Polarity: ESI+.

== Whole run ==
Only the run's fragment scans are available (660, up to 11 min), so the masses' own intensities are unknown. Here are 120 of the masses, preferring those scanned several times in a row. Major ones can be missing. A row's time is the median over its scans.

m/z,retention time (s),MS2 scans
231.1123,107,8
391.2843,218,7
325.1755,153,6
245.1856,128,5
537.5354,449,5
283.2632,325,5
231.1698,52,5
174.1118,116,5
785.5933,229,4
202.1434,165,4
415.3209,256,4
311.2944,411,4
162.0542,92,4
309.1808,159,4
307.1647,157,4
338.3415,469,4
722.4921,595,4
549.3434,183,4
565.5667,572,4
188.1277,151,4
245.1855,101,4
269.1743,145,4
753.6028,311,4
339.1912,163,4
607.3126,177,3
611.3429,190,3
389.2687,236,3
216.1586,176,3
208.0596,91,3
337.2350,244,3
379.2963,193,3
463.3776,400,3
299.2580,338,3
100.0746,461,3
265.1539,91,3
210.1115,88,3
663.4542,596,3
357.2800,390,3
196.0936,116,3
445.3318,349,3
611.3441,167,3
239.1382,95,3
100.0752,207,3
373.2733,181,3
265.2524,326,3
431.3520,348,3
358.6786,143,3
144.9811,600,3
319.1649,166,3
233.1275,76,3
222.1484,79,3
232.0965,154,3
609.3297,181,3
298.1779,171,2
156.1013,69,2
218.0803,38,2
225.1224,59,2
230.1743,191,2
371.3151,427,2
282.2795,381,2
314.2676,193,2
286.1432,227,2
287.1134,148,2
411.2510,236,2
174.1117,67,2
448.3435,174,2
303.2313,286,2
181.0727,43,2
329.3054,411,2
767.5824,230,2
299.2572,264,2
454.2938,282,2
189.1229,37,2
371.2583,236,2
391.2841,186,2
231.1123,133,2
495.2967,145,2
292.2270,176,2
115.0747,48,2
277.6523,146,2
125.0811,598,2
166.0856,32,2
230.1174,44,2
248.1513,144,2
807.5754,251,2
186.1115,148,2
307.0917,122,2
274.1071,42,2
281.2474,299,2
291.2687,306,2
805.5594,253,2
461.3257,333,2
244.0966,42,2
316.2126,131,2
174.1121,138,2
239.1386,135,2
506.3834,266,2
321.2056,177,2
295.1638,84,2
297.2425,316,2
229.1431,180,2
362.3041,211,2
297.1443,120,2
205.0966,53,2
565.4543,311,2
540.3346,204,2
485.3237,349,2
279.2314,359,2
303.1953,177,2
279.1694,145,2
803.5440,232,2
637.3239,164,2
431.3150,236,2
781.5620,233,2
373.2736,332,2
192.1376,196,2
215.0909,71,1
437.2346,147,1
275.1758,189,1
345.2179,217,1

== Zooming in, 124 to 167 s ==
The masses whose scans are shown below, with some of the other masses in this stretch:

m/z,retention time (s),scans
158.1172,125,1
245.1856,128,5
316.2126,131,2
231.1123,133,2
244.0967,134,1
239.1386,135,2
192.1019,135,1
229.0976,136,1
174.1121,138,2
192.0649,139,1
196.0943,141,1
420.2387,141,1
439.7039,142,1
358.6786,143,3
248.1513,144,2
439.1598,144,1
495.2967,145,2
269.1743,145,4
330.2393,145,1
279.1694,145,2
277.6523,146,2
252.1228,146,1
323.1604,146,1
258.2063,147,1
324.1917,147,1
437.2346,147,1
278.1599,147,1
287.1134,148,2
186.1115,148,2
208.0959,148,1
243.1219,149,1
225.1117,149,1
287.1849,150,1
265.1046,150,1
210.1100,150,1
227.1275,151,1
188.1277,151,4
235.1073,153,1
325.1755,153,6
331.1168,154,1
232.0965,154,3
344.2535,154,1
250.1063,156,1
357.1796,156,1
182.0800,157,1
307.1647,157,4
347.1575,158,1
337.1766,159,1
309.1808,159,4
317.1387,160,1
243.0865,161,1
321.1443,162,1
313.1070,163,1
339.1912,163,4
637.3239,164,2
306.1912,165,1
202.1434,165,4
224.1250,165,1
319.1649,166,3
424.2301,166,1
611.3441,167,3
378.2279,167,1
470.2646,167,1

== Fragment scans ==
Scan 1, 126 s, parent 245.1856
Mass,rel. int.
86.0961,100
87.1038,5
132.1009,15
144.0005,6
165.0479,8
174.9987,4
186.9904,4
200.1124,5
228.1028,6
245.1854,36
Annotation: C12H25N2O3+; most likely C12H24N2O3 as [M+H]+. No structure assigned. Likely class: Carboxylic acids and derivatives. This scan alone may not settle the call.
Fragment ions:
86.0961: C5H12N+ (loss of C7H13NO3)
132.1009: C6H14NO2+ (loss of C6H11NO)
245.1854: precursor
Possible structures for C12H24N2O3 [M+H]+ (probability):
Leucylleucine, CC(C)CC(N)C(=O)NC(CC(C)C)C(=O)O, p=20%
H-Leu-Ile-OH, CCC(C)C(NC(=O)C(N)CC(C)C)C(=O)O, p=12%
H-Ile-Leu-OH, CCC(C)C(N)C(=O)NC(CC(C)C)C(=O)O, p=6%
not listed, p=62%

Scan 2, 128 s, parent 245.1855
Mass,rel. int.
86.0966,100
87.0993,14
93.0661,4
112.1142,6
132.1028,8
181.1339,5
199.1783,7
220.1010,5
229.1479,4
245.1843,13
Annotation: C12H25N2O3+; most likely C12H24N2O3 as [M+H]+. No structure assigned. Likely class: Carboxylic acids and derivatives. This scan alone may not settle the call.
Fragment ions:
86.0966: C5H12N+ (loss of C7H13NO3)
181.1339: C10H17N2O+
199.1783: C11H23N2O+ (loss of CH2O2)
245.1843: precursor
Possible structures for C12H24N2O3 [M+H]+ (probability):
Leucylleucine, CC(C)CC(N)C(=O)NC(CC(C)C)C(=O)O, p=12%
H-Leu-Ile-OH, CCC(C)C(NC(=O)C(N)CC(C)C)C(=O)O, p=11%
not listed, p=77%

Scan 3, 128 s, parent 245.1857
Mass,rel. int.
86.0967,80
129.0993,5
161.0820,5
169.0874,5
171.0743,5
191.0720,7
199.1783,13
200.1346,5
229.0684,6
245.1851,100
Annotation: C12H25N2O3+; most likely C12H24N2O3 as [M+H]+. No structure assigned. Likely class: Carboxylic acids and derivatives.
Fragment ions:
86.0967: C5H12N+ (loss of C7H13NO3)
199.1783: C11H23N2O+ (loss of CH2O2)
245.1851: precursor
Possible structures for C12H24N2O3 [M+H]+ (probability):
Leucylleucine, CC(C)CC(N)C(=O)NC(CC(C)C)C(=O)O, p=26%
H-Leu-Ile-OH, CCC(C)C(NC(=O)C(N)CC(C)C)C(=O)O, p=14%
H-Ile-Leu-OH, CCC(C)C(N)C(=O)NC(CC(C)C)C(=O)O, p=7%
Isoleucylisoleucine, CCC(C)C(N)C(=O)NC(C(=O)O)C(C)CC, p=5%
not listed, p=48%

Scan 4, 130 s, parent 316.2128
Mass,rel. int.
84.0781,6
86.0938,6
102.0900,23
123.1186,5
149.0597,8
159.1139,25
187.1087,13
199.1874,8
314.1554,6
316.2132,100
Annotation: Unknown.

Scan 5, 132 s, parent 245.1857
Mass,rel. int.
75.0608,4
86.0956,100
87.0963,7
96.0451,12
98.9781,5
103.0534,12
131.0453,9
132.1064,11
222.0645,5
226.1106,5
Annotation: C12H25N2O3+; most likely C12H24N2O3 as [M+H]+. No structure assigned. Likely class: Carboxylic acids and derivatives.
Fragment ions:
86.0956: C5H12N+ (loss of C7H13NO3)
96.0451: C5H6NO+
103.0534: C8H7+
131.0453: C4H7N2O3+ (loss of C8H18)
Possible structures for C12H24N2O3 [M+H]+ (probability):
Leucylleucine, CC(C)CC(N)C(=O)NC(CC(C)C)C(=O)O, p=9%
H-Leu-Ile-OH, CCC(C)C(NC(=O)C(N)CC(C)C)C(=O)O, p=6%
H-Ile-Leu-OH, CCC(C)C(N)C(=O)NC(CC(C)C)C(=O)O, p=4%
not listed, p=81%

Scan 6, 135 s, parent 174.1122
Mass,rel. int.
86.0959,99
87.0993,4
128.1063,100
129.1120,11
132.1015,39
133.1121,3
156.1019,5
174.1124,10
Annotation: Neutral formula C8H15NO3 ([M+H]+); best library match N-acetyl-l-leucine, SMILES CC(=O)NC(CC(C)C)C(=O)O. The spectrum does not separate it from N-Acetyl-D-allo-isoleucine (CCC(C)C(NC(C)=O)C(=O)O). Belongs to Carboxylic acids and derivatives.
Fragment ions:
86.0959: C5H12N+ (loss of C3H4O3)
128.1063: C7H14NO+ (loss of CH2O2)
132.1015: C6H14NO2+ (loss of C2H2O)
156.1019: C8H14NO2+ (loss of H2O)
174.1124: precursor

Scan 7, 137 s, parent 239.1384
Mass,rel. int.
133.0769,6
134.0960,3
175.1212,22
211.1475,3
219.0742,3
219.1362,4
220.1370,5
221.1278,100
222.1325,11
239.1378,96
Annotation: C12H19N2O3+; most likely C12H18N2O3 as [M+H]+. No structure assigned. This scan alone may not settle the call.
Fragment ions:
175.1212: C11H15N2+ (loss of CH2O2 + H2O)
221.1278: C12H17N2O2+ (loss of H2O)
239.1378: precursor

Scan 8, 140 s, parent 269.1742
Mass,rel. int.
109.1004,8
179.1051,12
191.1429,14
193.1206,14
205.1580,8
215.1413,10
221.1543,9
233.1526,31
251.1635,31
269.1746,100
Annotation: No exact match. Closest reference: 14-Hydroxy-Parthenolide, C=C1C(=O)OC2C1CCC(CO)=CCCC1(C)OC21 ([M+H]+ 265.1434), shifted by +4.0313 (+H4). Likely C15H24O4, observed as [M+H]+. The link is tentative.
Fragment ions:
109.1004: C8H13+ (loss of C7H12O4)
191.1429: C13H19O+ (loss of C2H6O3)
193.1206: C12H17O2+ (loss of C3H8O2)
205.1580: C14H21O+ (loss of CH2O2 + H2O)
215.1413: C15H19O+ (loss of 3 H2O)
221.1543: C14H21O2+ (loss of CH4O2)
233.1526: C15H21O2+ (loss of 2 H2O)
251.1635: C15H23O3+ (loss of H2O)
269.1746: precursor

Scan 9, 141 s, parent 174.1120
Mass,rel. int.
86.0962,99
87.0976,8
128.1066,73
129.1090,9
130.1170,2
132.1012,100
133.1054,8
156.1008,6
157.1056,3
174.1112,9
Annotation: [M+H]+ of N-acetyl-l-leucine (C8H15NO3); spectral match. CC(=O)NC(CC(C)C)C(=O)O A positional isomer or stereoisomer could give the same spectrum. (Carboxylic acids and derivatives).
Fragment ions:
86.0962: C5H12N+ (loss of C3H4O3)
128.1066: C7H14NO+ (loss of CH2O2)
132.1012: C6H14NO2+ (loss of C2H2O)
156.1008: C8H14NO2+ (loss of H2O)
174.1112: precursor

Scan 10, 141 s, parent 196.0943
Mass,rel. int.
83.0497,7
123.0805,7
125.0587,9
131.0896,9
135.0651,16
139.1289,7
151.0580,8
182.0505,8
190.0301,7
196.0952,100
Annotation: Comes out with scan 6, and together they fit one molecule, C8H15NO3, as [M+H]+ there and [M+Na]+ here. The ion is then C8H15NNaO3+.

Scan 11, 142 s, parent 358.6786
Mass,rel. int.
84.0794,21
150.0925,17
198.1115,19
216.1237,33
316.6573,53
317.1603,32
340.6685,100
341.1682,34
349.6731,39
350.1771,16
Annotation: Neutral losses: H2O to 340.6685. By mass alone: 84.0794 C5H10N+.

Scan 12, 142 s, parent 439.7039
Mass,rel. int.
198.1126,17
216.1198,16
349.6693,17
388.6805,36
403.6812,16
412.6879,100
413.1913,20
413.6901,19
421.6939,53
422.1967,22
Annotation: Neutral losses: H2O to 421.6939, 2 H2O to 403.6812.

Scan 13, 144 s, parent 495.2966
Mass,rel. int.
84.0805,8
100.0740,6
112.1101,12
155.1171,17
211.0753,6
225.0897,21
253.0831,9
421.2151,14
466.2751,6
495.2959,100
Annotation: By mass alone: 84.0805 C5H10N+.

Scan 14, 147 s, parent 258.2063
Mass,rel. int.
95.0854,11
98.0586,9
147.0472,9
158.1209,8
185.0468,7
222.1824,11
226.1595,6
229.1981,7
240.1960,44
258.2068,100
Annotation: C14H28NO3+; most likely C14H27NO3 as [M+H]+. No structure assigned.

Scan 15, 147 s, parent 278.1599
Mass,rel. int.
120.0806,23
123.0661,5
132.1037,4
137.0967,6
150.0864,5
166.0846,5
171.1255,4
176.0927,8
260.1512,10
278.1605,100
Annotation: By mass alone: 137.0967 C9H13O+.

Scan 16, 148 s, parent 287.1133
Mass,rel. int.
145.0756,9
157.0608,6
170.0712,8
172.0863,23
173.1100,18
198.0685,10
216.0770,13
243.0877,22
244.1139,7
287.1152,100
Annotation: No confident match or formula.

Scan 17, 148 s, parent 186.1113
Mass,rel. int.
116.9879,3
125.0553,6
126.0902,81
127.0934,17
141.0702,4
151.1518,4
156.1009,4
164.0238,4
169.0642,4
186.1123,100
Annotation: C9H16NO3+; most likely C9H15NO3 as [M+H]+. No structure assigned. This scan alone may not settle the call.
Fragment ions:
126.0902: C7H12NO+ (loss of C2H4O2)
156.1009: C8H14NO2+ (loss of CH2O)
186.1123: precursor

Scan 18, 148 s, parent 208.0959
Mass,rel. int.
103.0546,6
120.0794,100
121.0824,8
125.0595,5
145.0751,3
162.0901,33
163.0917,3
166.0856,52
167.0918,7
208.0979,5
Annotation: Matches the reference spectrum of N-acetylphenylalanine. Formula C11H13NO3, ion [M+H]+, structure CC(=O)NC(Cc1ccccc1)C(=O)O. (Carboxylic acids and derivatives).
Fragment ions:
103.0546: C8H7+ (loss of C3H7NO3)
120.0794: C8H10N+ phenylalanine immonium
162.0901: C10H12NO+ (loss of CH2O2)
166.0856: C9H12NO2+ (loss of C2H2O)
208.0979: precursor

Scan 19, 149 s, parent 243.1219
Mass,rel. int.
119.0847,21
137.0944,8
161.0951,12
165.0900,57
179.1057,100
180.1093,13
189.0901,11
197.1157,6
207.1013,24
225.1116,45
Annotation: C12H19O5+; most likely C12H18O5 as [M+H]+. No structure assigned.
Fragment ions:
119.0847: C9H11+ (loss of C3H8O5)
137.0944: C9H13O+ (loss of C3H6O4)
161.0951: C11H13O+
165.0900: C10H13O2+ (loss of C2H6O3)
179.1057: C11H15O2+ (loss of CH2O2 + H2O)
189.0901: C12H13O2+ (loss of 3 H2O)
197.1157: C11H17O3+ (loss of CH2O2)
207.1013: C12H15O3+ (loss of 2 H2O)
225.1116: C12H17O4+ (loss of H2O)
Possible structures for C12H18O5 [M+H]+ (probability):
O=C(O)CCC12CCCCC1(O)OC(=O)CC2, p=10%
O=C(O)CCC1(CCC(=O)O)CCCCC1=O, p=9%
O=C(O)CCCCC1C(=O)CCC1CC(=O)O (in silico), p=7%
CC1CCC(CC(=O)O)C(CCC(=O)O)C1=O, p=5%
3-[3-(2-carboxyethyl)-2-oxocyclohexyl]propanoic acid, O=C(O)CCC1CCCC(CCC(=O)O)C1=O, p=4%
not listed, p=65%

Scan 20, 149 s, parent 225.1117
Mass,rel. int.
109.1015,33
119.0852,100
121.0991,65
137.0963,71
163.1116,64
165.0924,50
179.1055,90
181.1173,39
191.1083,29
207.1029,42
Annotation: Appears at about the same time as scan 19, and together they fit one molecule, C12H18O5, as [M+H]+ there and [M+H-H2O]+ here. So this ion is probably C12H17O4+.

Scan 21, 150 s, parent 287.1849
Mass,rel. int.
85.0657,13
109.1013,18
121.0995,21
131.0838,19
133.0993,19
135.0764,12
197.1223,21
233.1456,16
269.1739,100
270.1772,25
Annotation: Best ion formula, uncertain: C15H27O5+. This ion alone may not settle the call.
Fragment ions:
109.1013: C8H13+ (loss of C7H14O5)
121.0995: C9H13+ (loss of C6H14O5)
131.0838: C10H11+
269.1739: C15H25O4+ (loss of H2O)

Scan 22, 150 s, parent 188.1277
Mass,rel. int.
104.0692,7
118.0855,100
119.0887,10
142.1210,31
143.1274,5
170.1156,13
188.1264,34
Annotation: C9H18NO3+; most likely C9H17NO3 as [M+H]+. No structure assigned. Likely class: Carboxylic acids and derivatives.
Fragment ions:
104.0692: C4H10NO2+ (loss of C5H8O)
118.0855: C5H12NO2+ (loss of C4H6O)
142.1210: C8H16NO+ (loss of CH2O2)
170.1156: C9H16NO2+ (loss of H2O)
188.1264: precursor

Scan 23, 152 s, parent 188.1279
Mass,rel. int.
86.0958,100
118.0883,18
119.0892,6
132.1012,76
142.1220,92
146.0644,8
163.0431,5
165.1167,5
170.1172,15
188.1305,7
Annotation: C9H18NO3+; most likely C9H17NO3 as [M+H]+. No structure assigned. Likely class: Carboxylic acids and derivatives.
Fragment ions:
86.0958: C5H12N+ (loss of C4H6O3)
132.1012: C6H14NO2+ (loss of C3H4O)
142.1220: C8H16NO+ (loss of CH2O2)
170.1172: C9H16NO2+ (loss of H2O)

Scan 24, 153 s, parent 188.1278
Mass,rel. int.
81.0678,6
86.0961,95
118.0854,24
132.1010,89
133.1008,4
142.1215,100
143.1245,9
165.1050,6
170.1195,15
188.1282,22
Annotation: C9H18NO3+; most likely C9H17NO3 as [M+H]+. No structure assigned. Likely class: Carboxylic acids and derivatives.
Fragment ions:
86.0961: C5H12N+ (loss of C4H6O3)
118.0854: C5H12NO2+ (loss of C4H6O)
132.1010: C6H14NO2+ (loss of C3H4O)
142.1215: C8H16NO+ (loss of CH2O2)
188.1282: precursor
Possible structures for C9H17NO3 [M+H]+ (probability):
4-methyl-2-(propanoylamino)pentanoic acid, CCC(=O)NC(CC(C)C)C(=O)O, p=20%
not listed, p=80%

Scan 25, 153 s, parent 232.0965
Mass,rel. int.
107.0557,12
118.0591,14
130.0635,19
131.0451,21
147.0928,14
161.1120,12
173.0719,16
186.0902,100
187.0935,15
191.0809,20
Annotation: C13H14NO3+; most likely C13H13NO3 as [M+H]+. No structure assigned.

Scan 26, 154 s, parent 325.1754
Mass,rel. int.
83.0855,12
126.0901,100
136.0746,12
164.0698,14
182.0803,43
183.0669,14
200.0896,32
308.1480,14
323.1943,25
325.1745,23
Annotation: Best ion formula, uncertain: C16H25N2O5+.
Fragment ions:
83.0855: C6H11+
126.0901: C7H12NO+ (loss of C9H13NO4)
136.0746: C8H10NO+ (loss of C8H15NO4)
164.0698: C9H10NO2+ (loss of C7H15NO3)
182.0803: C9H12NO3+ (loss of C7H13NO2)
200.0896: C9H14NO4+ (loss of C7H11NO)
308.1480: C16H22NO5+ (loss of NH3)
325.1745: precursor

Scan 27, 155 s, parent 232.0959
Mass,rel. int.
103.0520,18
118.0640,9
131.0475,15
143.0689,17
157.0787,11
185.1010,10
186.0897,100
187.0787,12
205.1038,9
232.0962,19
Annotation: The ion is C13H14NO3+.
Fragment ions:
118.0640: C8H8N+ (loss of C5H6O3)
131.0475: C9H7O+ (loss of C4H7NO2)
143.0689: C7H11O3+ (loss of C6H3N)
186.0897: C12H12NO+ (loss of CH2O2)
232.0962: precursor

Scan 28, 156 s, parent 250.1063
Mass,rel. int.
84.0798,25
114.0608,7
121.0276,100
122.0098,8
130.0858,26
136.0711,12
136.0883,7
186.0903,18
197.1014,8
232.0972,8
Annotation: C13H16NO4+; most likely C13H15NO4 as [M+H]+. No structure assigned.
Fragment ions:
84.0798: C5H10N+ (loss of C8H6O4)
121.0276: C7H5O2+ (loss of C6H11NO2)
130.0858: C6H12NO2+ (loss of C7H4O2)
186.0903: C12H12NO+ (loss of CH2O2 + H2O)
232.0972: C13H14NO3+ (loss of H2O)

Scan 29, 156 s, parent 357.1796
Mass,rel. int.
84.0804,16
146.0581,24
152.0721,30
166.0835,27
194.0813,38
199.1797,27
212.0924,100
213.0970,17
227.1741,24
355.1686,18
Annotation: By mass alone: 84.0804 C5H10N+.

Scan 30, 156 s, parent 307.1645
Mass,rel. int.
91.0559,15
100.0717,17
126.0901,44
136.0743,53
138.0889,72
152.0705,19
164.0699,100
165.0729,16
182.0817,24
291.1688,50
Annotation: The ion is C16H23N2O4+.
Fragment ions:
126.0901: C7H12NO+ (loss of C9H11NO3)
136.0743: C8H10NO+ (loss of C8H13NO3)
152.0705: C8H10NO2+ (loss of C8H13NO2)
164.0699: C9H10NO2+ (loss of C7H13NO2)
182.0817: C9H12NO3+ (loss of C7H11NO)

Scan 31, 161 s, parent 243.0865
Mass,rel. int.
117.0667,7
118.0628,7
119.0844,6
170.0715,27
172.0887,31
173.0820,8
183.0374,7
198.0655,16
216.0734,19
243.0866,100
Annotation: The ion is C12H11N4O2+.

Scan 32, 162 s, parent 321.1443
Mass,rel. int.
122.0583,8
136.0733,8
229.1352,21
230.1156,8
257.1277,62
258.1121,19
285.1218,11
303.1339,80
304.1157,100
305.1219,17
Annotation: The ion is C16H21N2O5+.
Fragment ions:
230.1156: C14H16NO2+ (loss of C2H5NO3)
257.1277: C15H17N2O2+ (loss of CH2O2 + H2O)
258.1121: C15H16NO3+ (loss of CH5NO2)
285.1218: C16H17N2O3+ (loss of 2 H2O)
303.1339: C16H19N2O4+ (loss of H2O)
304.1157: C16H18NO5+ (loss of NH3)

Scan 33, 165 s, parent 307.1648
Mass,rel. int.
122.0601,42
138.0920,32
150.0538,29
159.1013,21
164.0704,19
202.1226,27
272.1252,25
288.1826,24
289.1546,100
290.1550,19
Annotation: C16H23N2O4+; most likely C16H22N2O4 as [M+H]+. No structure assigned.
Fragment ions:
122.0601: C7H8NO+ (loss of C9H15NO3)
150.0538: C8H8NO2+ (loss of C8H15NO2)
159.1013: C8H15O3+ (loss of C8H8N2O)
164.0704: C9H10NO2+ (loss of C7H13NO2)
202.1226: C13H16NO+ (loss of C3H7NO3)
272.1252: C16H18NO3+ (loss of H2O + NH3)
289.1546: C16H21N2O3+ (loss of H2O)

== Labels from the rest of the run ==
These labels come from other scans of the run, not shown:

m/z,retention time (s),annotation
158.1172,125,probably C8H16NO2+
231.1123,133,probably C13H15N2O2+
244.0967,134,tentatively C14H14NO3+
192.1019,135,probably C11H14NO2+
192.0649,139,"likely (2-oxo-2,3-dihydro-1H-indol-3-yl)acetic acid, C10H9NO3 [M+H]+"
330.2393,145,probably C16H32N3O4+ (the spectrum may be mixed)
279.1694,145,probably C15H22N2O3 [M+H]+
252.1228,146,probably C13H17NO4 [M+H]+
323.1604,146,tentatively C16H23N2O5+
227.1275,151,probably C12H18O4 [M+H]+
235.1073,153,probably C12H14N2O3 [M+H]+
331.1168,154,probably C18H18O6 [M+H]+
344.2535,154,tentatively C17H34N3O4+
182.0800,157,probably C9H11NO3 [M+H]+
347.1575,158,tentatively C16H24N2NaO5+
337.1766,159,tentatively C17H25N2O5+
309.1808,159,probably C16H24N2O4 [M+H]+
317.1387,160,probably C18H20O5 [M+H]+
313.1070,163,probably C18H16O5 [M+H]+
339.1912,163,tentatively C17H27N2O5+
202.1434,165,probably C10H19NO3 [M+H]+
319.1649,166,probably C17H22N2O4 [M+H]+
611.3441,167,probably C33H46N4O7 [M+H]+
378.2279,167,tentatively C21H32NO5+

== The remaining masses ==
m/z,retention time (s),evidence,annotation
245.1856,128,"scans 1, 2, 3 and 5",probably C12H24N2O3 [M+H]+
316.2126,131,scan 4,no label
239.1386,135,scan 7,probably C12H18N2O3 [M+H]+
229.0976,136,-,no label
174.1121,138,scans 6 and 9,"putatively N-acetyl-l-leucine or an isomer, C8H15NO3 [M+H]+"
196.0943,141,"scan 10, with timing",probably [M+Na]+ of the molecule that gives 174.1121 (putatively N-acetyl-l-leucine or an isomer)
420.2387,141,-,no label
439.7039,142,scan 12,no label
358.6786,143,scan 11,no label
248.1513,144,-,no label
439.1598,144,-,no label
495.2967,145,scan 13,no label
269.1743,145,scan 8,probably C15H24O4 [M+H]+
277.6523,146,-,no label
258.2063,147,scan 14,probably C14H27NO3 [M+H]+
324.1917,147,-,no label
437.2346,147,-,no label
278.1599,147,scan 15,no label
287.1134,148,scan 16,no label
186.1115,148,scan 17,probably C9H15NO3 [M+H]+
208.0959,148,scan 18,"putatively N-acetylphenylalanine, C11H13NO3 [M+H]+"
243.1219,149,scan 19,probably C12H18O5 [M+H]+
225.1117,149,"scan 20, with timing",probably [M+H-H2O]+ of the molecule that gives 243.1219 (C12H18O5)
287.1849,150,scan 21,tentatively C15H27O5+
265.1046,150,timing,probably [M+Na]+ of the molecule that gives 243.1219 (C12H18O5)
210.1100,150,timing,probably [M+Na]+ of the molecule that gives 188.1277 (C9H17NO3)
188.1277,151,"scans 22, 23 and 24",probably C9H17NO3 [M+H]+
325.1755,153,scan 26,tentatively C16H25N2O5+
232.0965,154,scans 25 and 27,probably C13H13NO3 [M+H]+
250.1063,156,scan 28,probably C13H15NO4 [M+H]+
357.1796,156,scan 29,no label
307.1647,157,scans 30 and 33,probably C16H22N2O4 [M+H]+
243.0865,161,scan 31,probably C12H11N4O2+
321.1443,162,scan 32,C16H21N2O5+
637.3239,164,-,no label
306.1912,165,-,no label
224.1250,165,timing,probably [M+Na]+ of the molecule that gives 202.1434 (C10H19NO3)
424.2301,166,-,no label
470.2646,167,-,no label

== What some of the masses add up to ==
- At 138 s, 2 masses probably come from one molecule, putatively N-acetyl-l-leucine or an isomer (C8H15NO3): 174.1121 [M+H]+ and 196.0943 [M+Na]+.
- At 149 s, 3 masses probably come from one molecule, C12H18O5: 243.1219 [M+H]+, 265.1046 [M+Na]+ and 225.1117 [M+H-H2O]+.
- At 151 s, 2 masses probably come from one molecule, C9H17NO3: 188.1277 [M+H]+ and 210.1100 [M+Na]+.
- At 165 s, 2 masses probably come from one molecule, C10H19NO3: 202.1434 [M+H]+ and 224.1250 [M+Na]+.